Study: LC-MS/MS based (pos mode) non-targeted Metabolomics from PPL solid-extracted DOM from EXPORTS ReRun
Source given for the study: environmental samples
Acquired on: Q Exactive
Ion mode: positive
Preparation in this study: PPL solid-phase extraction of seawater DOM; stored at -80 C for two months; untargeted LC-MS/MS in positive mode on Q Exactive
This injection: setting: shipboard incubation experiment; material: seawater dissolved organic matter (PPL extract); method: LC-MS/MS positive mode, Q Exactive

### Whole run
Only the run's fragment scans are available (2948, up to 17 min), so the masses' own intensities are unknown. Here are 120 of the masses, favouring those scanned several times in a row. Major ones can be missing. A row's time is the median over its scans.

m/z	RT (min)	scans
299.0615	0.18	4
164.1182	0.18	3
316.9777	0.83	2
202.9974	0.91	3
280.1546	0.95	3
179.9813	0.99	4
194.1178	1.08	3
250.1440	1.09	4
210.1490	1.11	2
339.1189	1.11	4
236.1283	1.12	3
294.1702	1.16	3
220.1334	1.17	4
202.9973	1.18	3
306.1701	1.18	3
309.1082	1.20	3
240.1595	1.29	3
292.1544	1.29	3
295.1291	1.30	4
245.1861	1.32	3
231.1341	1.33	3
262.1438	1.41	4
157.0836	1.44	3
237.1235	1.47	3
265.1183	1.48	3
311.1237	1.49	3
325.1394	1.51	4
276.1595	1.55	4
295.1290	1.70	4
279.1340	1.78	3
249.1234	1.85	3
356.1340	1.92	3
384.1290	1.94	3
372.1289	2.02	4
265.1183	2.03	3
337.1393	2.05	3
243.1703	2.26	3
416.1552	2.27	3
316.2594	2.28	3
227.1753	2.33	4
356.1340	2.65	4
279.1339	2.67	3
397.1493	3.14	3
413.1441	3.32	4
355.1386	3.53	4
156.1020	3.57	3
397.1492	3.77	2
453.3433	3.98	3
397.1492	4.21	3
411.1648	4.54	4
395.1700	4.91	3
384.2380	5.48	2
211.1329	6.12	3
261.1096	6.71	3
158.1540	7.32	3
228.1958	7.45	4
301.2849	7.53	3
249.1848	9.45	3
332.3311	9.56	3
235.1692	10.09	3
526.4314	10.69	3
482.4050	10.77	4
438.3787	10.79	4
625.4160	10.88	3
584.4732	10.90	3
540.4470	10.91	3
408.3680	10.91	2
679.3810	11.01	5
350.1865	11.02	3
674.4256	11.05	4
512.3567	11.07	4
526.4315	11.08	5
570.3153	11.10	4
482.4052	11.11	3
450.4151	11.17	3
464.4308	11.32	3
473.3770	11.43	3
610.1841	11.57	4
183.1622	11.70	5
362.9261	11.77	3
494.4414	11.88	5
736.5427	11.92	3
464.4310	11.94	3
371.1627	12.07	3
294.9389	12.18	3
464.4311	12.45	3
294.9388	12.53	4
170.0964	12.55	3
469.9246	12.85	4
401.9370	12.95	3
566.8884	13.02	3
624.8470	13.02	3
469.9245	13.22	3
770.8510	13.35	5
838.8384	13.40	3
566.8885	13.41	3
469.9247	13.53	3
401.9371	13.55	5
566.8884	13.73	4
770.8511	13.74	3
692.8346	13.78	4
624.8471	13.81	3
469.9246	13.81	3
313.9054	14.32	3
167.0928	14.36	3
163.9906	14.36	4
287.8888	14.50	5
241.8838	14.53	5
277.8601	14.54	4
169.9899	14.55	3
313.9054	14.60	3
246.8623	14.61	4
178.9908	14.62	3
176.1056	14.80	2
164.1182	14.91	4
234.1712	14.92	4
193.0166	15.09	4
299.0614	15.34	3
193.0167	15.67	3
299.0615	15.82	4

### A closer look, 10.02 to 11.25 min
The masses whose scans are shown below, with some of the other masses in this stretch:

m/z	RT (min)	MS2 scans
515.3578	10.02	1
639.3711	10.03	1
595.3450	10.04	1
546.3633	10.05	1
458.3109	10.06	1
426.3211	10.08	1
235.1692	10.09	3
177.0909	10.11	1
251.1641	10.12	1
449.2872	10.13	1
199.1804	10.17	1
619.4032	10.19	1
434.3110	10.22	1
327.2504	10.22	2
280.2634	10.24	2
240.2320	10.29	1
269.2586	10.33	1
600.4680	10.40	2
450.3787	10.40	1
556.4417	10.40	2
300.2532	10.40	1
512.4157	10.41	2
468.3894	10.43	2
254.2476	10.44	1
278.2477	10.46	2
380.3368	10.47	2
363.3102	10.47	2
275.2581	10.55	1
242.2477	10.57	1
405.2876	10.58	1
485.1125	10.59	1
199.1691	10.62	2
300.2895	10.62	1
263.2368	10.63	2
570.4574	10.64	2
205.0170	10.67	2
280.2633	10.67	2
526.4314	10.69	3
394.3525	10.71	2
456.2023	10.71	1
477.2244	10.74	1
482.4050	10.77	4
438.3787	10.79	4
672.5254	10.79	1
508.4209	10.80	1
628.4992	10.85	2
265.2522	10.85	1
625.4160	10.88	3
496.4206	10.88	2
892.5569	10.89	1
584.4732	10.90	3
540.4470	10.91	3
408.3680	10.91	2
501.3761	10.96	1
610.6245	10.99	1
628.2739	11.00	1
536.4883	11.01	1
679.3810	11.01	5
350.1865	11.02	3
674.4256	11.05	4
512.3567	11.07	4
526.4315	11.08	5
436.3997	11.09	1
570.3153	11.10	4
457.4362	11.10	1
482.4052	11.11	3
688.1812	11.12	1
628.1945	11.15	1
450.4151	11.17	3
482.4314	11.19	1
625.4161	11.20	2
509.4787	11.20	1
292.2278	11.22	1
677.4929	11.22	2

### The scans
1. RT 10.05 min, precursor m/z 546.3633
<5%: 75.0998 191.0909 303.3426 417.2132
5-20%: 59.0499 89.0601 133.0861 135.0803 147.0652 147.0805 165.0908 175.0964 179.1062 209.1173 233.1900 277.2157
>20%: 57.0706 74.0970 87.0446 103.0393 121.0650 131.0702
The ion is C28H52NO9+.
Peak assignments: 57.0706: C4H9+; 59.0499: C3H7O+; 87.0446: C4H7O2+; 89.0601: C4H9O2+; 103.0393: C4H7O3+; 121.0650: C8H9O+; 131.0702: C6H11O3+; 133.0861: C6H13O3+; 135.0803: C9H11O+; 147.0652: C6H11O4+; 147.0805: C10H11O+; 165.0908: C10H13O2+; 175.0964: C8H15O4+; 179.1062: C11H15O2+; 209.1173: C12H17O3+; 233.1900: C16H25O+; 417.2132: C20H33O9+

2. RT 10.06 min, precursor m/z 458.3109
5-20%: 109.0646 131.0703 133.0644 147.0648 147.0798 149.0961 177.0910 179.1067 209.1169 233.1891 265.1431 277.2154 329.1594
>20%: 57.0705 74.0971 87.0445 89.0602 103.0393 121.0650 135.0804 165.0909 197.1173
Tentative composition C24H44NO7+.
Peak assignments: 57.0705: C4H9+; 87.0445: C4H7O2+; 103.0393: C4H7O3+; 109.0646: C7H9O+; 121.0650: C8H9O+; 131.0703: C6H11O3+; 133.0644: C9H9O+; 135.0804: C9H11O+; 147.0648: C6H11O4+; 149.0961: C10H13O+; 165.0909: C10H13O2+; 177.0910: C11H13O2+; 179.1067: C11H15O2+; 197.1173: C11H17O3+; 209.1169: C12H17O3+; 329.1594: C16H25O7+

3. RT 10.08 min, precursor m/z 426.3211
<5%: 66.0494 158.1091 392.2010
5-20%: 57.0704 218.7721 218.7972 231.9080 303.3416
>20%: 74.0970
Tentative composition C24H44NO5+.
Peak assignments: 57.0704: C4H9+; 74.0970: C4H12N+

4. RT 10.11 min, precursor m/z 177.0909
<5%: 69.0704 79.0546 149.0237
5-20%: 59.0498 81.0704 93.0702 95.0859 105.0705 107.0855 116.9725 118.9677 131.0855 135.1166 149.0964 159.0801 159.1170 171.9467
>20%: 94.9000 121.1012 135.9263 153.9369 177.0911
The ion is C11H13O2+. Some main peaks are unassigned, so the spectrum may be mixed.

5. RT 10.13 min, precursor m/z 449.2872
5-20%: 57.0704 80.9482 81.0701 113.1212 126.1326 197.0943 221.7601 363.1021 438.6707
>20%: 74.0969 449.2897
The ion is C24H42NaO6+. This ion alone may not settle the call.

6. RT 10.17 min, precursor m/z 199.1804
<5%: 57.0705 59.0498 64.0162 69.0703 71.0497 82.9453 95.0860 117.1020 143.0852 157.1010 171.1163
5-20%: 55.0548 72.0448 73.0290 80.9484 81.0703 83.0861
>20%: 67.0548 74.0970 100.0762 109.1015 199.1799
Likely formula C11H22N2O ([M+H]+, ion C11H23N2O+). Likely class: Organic carbonic acids and derivatives.
Peak assignments: 55.0548: C4H7+; 67.0548: C5H7+; 72.0448: C3H6NO+; 74.0970: C4H12N+; 81.0703: C6H9+; 83.0861: C6H11+; 100.0762: C5H10NO+ (loss of C6H13N); 109.1015: C8H13+ (loss of C3H10N2O); 199.1799: precursor
Candidates for C11H22N2O [M+H]+, with the chance of each: 3-cyclohexyl-1,1-diethylurea, CCN(CC)C(=O)NC1CCCCC1 (0.20); not listed (0.80)

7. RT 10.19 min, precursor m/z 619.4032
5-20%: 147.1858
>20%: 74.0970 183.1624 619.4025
The ion is C30H60NaO11+. This ion alone may not settle the call. Some main peaks are unassigned, so the spectrum may be mixed.

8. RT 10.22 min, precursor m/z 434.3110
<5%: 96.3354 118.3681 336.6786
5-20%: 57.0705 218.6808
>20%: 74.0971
Tentative composition C22H44NO7+.
Peak assignments: 57.0705: C4H9+; 74.0971: C4H12N+

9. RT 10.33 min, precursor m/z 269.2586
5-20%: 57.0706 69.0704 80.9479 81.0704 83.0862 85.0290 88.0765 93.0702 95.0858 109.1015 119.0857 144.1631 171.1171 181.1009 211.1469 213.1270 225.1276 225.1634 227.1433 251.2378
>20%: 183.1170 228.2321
Tentative composition C16H33N2O+. This ion alone may not settle the call.
Peak assignments: 57.0706: C4H9+; 69.0704: C5H9+; 81.0704: C6H9+; 83.0862: C6H11+; 88.0765: C4H10NO+; 93.0702: C7H9+; 95.0858: C7H11+; 109.1015: C8H13+; 119.0857: C9H11+; 228.2321: C14H30NO+ (loss of C2H3N)

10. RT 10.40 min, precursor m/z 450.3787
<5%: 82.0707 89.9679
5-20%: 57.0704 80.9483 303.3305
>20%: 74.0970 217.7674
Tentative composition C24H52NO6+. This ion alone may not settle the call.
Peak assignments: 57.0704: C4H9+; 74.0970: C4H12N+

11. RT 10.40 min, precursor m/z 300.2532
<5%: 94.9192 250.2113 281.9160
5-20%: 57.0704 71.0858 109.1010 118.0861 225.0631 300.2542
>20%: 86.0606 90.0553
Tentatively Gly-C15:0, CCCCCCCCCCCCCCC(=O)NCC(=O)O or a related isomer (C17H33NO3, [M+H]+).
Peak assignments: 57.0704: C4H9+; 71.0858: C5H11+; 86.0606: C4H8NO+; 90.0553: C3H8NO2+; 109.1010: C8H13+; 118.0861: C5H12NO2+; 300.2542: precursor

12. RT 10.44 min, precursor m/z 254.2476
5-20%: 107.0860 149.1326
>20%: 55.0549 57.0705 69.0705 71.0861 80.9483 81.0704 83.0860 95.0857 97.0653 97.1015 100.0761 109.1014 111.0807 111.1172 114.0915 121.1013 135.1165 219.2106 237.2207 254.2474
Likely formula C16H31NO ([M+H]+, ion C16H32NO+). Likely class: Fatty Acyls.
Peak assignments: 55.0549: C4H7+; 57.0705: C4H9+; 69.0705: C5H9+; 71.0861: C5H11+; 81.0704: C6H9+; 83.0860: C6H11+; 95.0857: C7H11+; 97.0653: C6H9O+; 97.1015: C7H13+; 100.0761: C5H10NO+; 107.0860: C8H11+; 109.1014: C8H13+; 111.0807: C7H11O+; 111.1172: C8H15+; 114.0915: C6H12NO+; 121.1013: C9H13+; 135.1165: C10H15+; 219.2106: C16H27+ (loss of H2O + NH3); 254.2474: precursor

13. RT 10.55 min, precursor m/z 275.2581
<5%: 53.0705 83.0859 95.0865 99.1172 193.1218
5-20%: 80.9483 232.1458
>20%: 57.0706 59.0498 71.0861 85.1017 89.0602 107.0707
[M+H]+ of C16H34O3; probably 2-(2-dodecoxyethoxy)ethanol, CCCCCCCCCCCCOCCOCCO or a near isomer. Likely class: Organooxygen compounds.
Peak assignments: 57.0706: C4H9+; 59.0498: C3H7O+; 71.0861: C5H11+; 83.0859: C6H11+; 85.1017: C6H13+; 107.0707: C4H11O3+

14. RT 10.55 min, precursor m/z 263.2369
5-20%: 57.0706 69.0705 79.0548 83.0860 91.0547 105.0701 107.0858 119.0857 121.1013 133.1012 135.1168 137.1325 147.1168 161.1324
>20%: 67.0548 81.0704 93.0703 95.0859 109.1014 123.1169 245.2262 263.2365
The ion is C18H31O+. Likely class: Fatty Acyls.
Peak assignments: 57.0706: C4H9+; 67.0548: C5H7+; 69.0705: C5H9+; 79.0548: C6H7+; 81.0704: C6H9+; 83.0860: C6H11+; 91.0547: C7H7+; 93.0703: C7H9+; 95.0859: C7H11+; 105.0701: C8H9+; 107.0858: C8H11+; 109.1014: C8H13+; 119.0857: C9H11+; 121.1013: C9H13+; 123.1169: C9H15+; 133.1012: C10H13+; 135.1168: C10H15+; 137.1325: C10H17+; 147.1168: C11H15+; 161.1324: C12H17+; 245.2262: C18H29+ (loss of H2O); 263.2365: precursor

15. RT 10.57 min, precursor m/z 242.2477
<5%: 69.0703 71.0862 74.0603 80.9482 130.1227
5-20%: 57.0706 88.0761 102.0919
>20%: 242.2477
Tentatively Pentadecanamide, CCCCCCCCCCCCCCC(N)=O or a related isomer (C15H31NO, [M+H]+). Likely class: Fatty Acyls.
Peak assignments: 57.0706: C4H9+; 69.0703: C5H9+; 71.0862: C5H11+; 74.0603: C3H8NO+; 88.0761: C4H10NO+; 102.0919: C5H12NO+; 130.1227: C7H16NO+; 242.2477: precursor
Candidates for C15H31NO [M+H]+, with the chance of each: Pentadecanamide, CCCCCCCCCCCCCCC(N)=O (0.29); not listed (0.71)

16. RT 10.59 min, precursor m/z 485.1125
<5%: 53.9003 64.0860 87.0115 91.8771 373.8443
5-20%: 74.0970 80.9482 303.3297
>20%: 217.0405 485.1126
Tentative composition C23H21F3N2NaO3S+. This ion alone may not settle the call.
Peak assignments: 74.0970: C4H12N+; 485.1126: precursor

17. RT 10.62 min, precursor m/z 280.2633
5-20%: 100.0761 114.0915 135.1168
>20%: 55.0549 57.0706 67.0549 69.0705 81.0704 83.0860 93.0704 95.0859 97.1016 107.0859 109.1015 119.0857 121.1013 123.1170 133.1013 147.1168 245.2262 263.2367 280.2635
Tentatively the lipid FA 18:2 amide (C18H33NO, [M+H]+).
Peak assignments: 55.0549: C4H7+; 57.0706: C4H9+; 67.0549: C5H7+; 69.0705: C5H9+; 81.0704: C6H9+; 83.0860: C6H11+; 93.0704: C7H9+; 95.0859: C7H11+; 97.1016: C7H13+; 100.0761: C5H10NO+; 107.0859: C8H11+; 109.1015: C8H13+; 114.0915: C6H12NO+; 119.0857: C9H11+; 121.1013: C9H13+; 123.1170: C9H15+; 133.1013: C10H13+; 135.1168: C10H15+; 147.1168: C11H15+; 245.2262: C18H29+ (loss of H2O + NH3); 263.2367: C18H31O+ (loss of NH3); 280.2635: precursor

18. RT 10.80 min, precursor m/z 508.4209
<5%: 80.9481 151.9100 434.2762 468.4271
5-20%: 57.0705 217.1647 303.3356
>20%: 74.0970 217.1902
Tentative composition C27H58NO7+. This ion alone may not settle the call.
Peak assignments: 57.0705: C4H9+; 74.0970: C4H12N+

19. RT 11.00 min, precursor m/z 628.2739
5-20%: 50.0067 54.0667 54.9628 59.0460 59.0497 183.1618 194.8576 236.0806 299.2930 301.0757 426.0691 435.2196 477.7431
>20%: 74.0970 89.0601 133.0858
Low-mass fragments fit 89.0601 C4H9O2+, 74.0970 C4H12N+, 59.0497 C3H7O+.

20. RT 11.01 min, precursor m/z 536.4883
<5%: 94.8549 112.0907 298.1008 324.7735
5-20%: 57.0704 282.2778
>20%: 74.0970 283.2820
Low-mass fragments fit 74.0970 C4H12N+, 57.0704 C4H9+.

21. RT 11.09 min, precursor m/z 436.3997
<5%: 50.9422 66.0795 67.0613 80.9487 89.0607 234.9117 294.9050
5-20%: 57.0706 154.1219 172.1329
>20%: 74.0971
The ion is C24H54NO5+. Likely class: Organooxygen compounds. A better scan would help confirm this.
Peak assignments: 57.0706: C4H9+; 172.1329: C9H18NO2+

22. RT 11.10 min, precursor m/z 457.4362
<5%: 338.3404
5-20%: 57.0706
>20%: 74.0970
Candidate ion formulas, none certain: C27H57N2O3+, score 0.64. Top candidate: [M+H]+ of C27H56N2O3. Under C27H57N2O3+: assigned product ions: 74.0970 C4H12N+, 57.0706 C4H9+.

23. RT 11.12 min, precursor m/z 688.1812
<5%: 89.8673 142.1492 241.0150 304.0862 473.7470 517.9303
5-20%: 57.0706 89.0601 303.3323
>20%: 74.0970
Low-mass fragments fit 89.0601 C4H9O2+, 74.0970 C4H12N+.

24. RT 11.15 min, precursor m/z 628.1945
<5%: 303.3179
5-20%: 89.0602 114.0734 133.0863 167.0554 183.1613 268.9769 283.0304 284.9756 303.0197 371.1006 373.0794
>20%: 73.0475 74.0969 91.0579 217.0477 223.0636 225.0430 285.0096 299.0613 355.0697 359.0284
Likely siloxane background ion.

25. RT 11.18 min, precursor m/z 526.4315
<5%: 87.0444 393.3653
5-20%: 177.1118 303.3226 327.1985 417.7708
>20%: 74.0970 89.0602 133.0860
Tentative composition C27H60NO8+. Likely class: Organooxygen compounds.
Peak assignments: 87.0444: C4H7O2+

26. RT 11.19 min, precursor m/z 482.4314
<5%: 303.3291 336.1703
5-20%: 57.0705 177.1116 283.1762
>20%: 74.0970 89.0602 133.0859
Low-mass fragments fit 133.0859 C6H13O3+, 89.0602 C4H9O2+, 74.0970 C4H12N+, 57.0705 C4H9+.

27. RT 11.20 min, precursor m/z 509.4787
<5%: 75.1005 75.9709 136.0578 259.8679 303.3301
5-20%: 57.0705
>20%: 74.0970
Low-mass fragments fit 74.0970 C4H12N+, 57.0705 C4H9+. Candidate ion formulas, none certain: C30H61N4O2+, score 0.32.

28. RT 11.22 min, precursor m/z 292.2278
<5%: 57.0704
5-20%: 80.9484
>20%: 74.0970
Tentative composition C18H30NO2+.
Peak assignments: 57.0704: C4H9+; 74.0970: C4H12N+

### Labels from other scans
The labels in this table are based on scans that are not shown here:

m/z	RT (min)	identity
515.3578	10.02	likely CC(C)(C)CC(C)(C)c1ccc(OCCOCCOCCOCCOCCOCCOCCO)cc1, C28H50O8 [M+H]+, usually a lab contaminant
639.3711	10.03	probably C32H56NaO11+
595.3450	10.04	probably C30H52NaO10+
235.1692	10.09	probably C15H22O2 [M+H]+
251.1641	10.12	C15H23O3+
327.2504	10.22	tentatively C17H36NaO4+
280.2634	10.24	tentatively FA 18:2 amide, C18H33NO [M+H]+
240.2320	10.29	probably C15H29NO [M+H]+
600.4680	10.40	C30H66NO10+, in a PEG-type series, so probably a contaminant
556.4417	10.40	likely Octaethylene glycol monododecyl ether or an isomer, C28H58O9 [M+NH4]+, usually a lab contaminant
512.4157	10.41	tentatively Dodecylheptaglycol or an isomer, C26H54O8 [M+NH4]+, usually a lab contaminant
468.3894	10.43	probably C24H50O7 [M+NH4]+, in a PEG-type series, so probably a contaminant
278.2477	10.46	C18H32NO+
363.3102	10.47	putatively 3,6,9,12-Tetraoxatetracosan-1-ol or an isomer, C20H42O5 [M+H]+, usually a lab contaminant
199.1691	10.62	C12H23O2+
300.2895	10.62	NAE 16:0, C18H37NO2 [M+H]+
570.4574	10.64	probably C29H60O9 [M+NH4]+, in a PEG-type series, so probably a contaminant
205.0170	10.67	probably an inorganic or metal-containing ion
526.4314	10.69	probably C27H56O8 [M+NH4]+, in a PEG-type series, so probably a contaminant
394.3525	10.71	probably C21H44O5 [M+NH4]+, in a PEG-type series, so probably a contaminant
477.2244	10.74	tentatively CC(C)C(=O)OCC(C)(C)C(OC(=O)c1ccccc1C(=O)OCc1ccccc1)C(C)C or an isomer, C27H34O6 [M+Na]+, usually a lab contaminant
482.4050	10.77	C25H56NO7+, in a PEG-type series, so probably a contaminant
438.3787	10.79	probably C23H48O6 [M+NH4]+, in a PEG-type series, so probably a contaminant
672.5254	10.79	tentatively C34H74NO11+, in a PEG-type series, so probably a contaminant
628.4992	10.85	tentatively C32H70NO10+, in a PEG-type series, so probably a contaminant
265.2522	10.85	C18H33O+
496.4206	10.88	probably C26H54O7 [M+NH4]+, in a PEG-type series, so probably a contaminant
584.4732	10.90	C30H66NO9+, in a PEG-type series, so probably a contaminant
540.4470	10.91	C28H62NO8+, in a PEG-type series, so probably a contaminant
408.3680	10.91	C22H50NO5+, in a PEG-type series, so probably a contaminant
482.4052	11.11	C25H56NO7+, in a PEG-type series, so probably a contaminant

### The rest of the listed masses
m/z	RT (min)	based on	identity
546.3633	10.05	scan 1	C28H52NO9+, in a PEG-type series, so probably a contaminant
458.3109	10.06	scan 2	tentatively C24H44NO7+, in a PEG-type series, so probably a contaminant
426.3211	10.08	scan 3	tentatively C24H44NO5+
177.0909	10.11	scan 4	probably C11H13O2+ (the spectrum may be mixed)
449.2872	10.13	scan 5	probably C24H42NaO6+
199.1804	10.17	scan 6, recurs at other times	probably C11H22N2O [M+H]+ (perhaps background, or a peak's tail)
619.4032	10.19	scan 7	probably C30H60NaO11+ (the spectrum may be mixed)
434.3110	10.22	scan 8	tentatively C22H44NO7+
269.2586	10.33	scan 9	tentatively C16H33N2O+
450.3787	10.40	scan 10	tentatively C24H52NO6+
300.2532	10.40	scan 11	tentatively Gly-C15:0 or an isomer, C17H33NO3 [M+H]+
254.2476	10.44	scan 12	probably C16H31NO [M+H]+
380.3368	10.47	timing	probably [M+NH4]+ of the molecule that gives 363.3102 (putatively 3,6,9,12-Tetraoxatetracosan-1-ol or an isomer), usually a lab contaminant
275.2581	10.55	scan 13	likely 2-(2-dodecoxyethoxy)ethanol or an isomer, C16H34O3 [M+H]+, usually a lab contaminant
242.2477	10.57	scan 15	tentatively Pentadecanamide or an isomer, C15H31NO [M+H]+
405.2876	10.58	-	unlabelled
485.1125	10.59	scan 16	tentatively C23H21F3N2NaO3S+
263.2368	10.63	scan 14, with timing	probably [M+H-NH3]+ of the molecule that gives 280.2633 (tentatively FA 18:2 amide)
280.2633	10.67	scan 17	tentatively FA 18:2 amide, C18H33NO [M+H]+
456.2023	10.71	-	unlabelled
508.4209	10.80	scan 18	tentatively C27H58NO7+
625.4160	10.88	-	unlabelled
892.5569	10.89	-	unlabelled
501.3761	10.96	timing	probably [M+Na]+ of the molecule that gives 496.4206 (C26H54O7), in a PEG-type series, so probably a contaminant
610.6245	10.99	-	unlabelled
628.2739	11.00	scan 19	unlabelled
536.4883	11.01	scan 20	unlabelled
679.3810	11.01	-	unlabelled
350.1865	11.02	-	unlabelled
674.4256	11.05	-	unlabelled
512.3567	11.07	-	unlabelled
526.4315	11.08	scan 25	tentatively C27H60NO8+, in a PEG-type series, so probably a contaminant
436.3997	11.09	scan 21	probably C24H54NO5+
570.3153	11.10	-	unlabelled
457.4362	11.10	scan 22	unlabelled
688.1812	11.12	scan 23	unlabelled
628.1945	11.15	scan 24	probably a siloxane background ion
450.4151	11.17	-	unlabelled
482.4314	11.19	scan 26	unlabelled
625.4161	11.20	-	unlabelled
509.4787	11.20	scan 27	unlabelled
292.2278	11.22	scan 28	tentatively C18H30NO2+
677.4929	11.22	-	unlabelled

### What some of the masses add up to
- At 10.47 min, 2 masses probably come from one molecule, putatively 3,6,9,12-Tetraoxatetracosan-1-ol or an isomer (C20H42O5), usually a lab contaminant: 363.3102 [M+H]+ and 380.3368 [M+NH4]+.
- At 10.67 min, 2 masses probably come from one molecule, tentatively FA 18:2 amide (C18H33NO): 280.2633 [M+H]+ and 263.2368 [M+H-NH3]+.
- At 10.88 min, 2 masses probably come from one molecule, C26H54O7, in a PEG-type series, so probably a contaminant: 496.4206 [M+NH4]+ and 501.3761 [M+Na]+.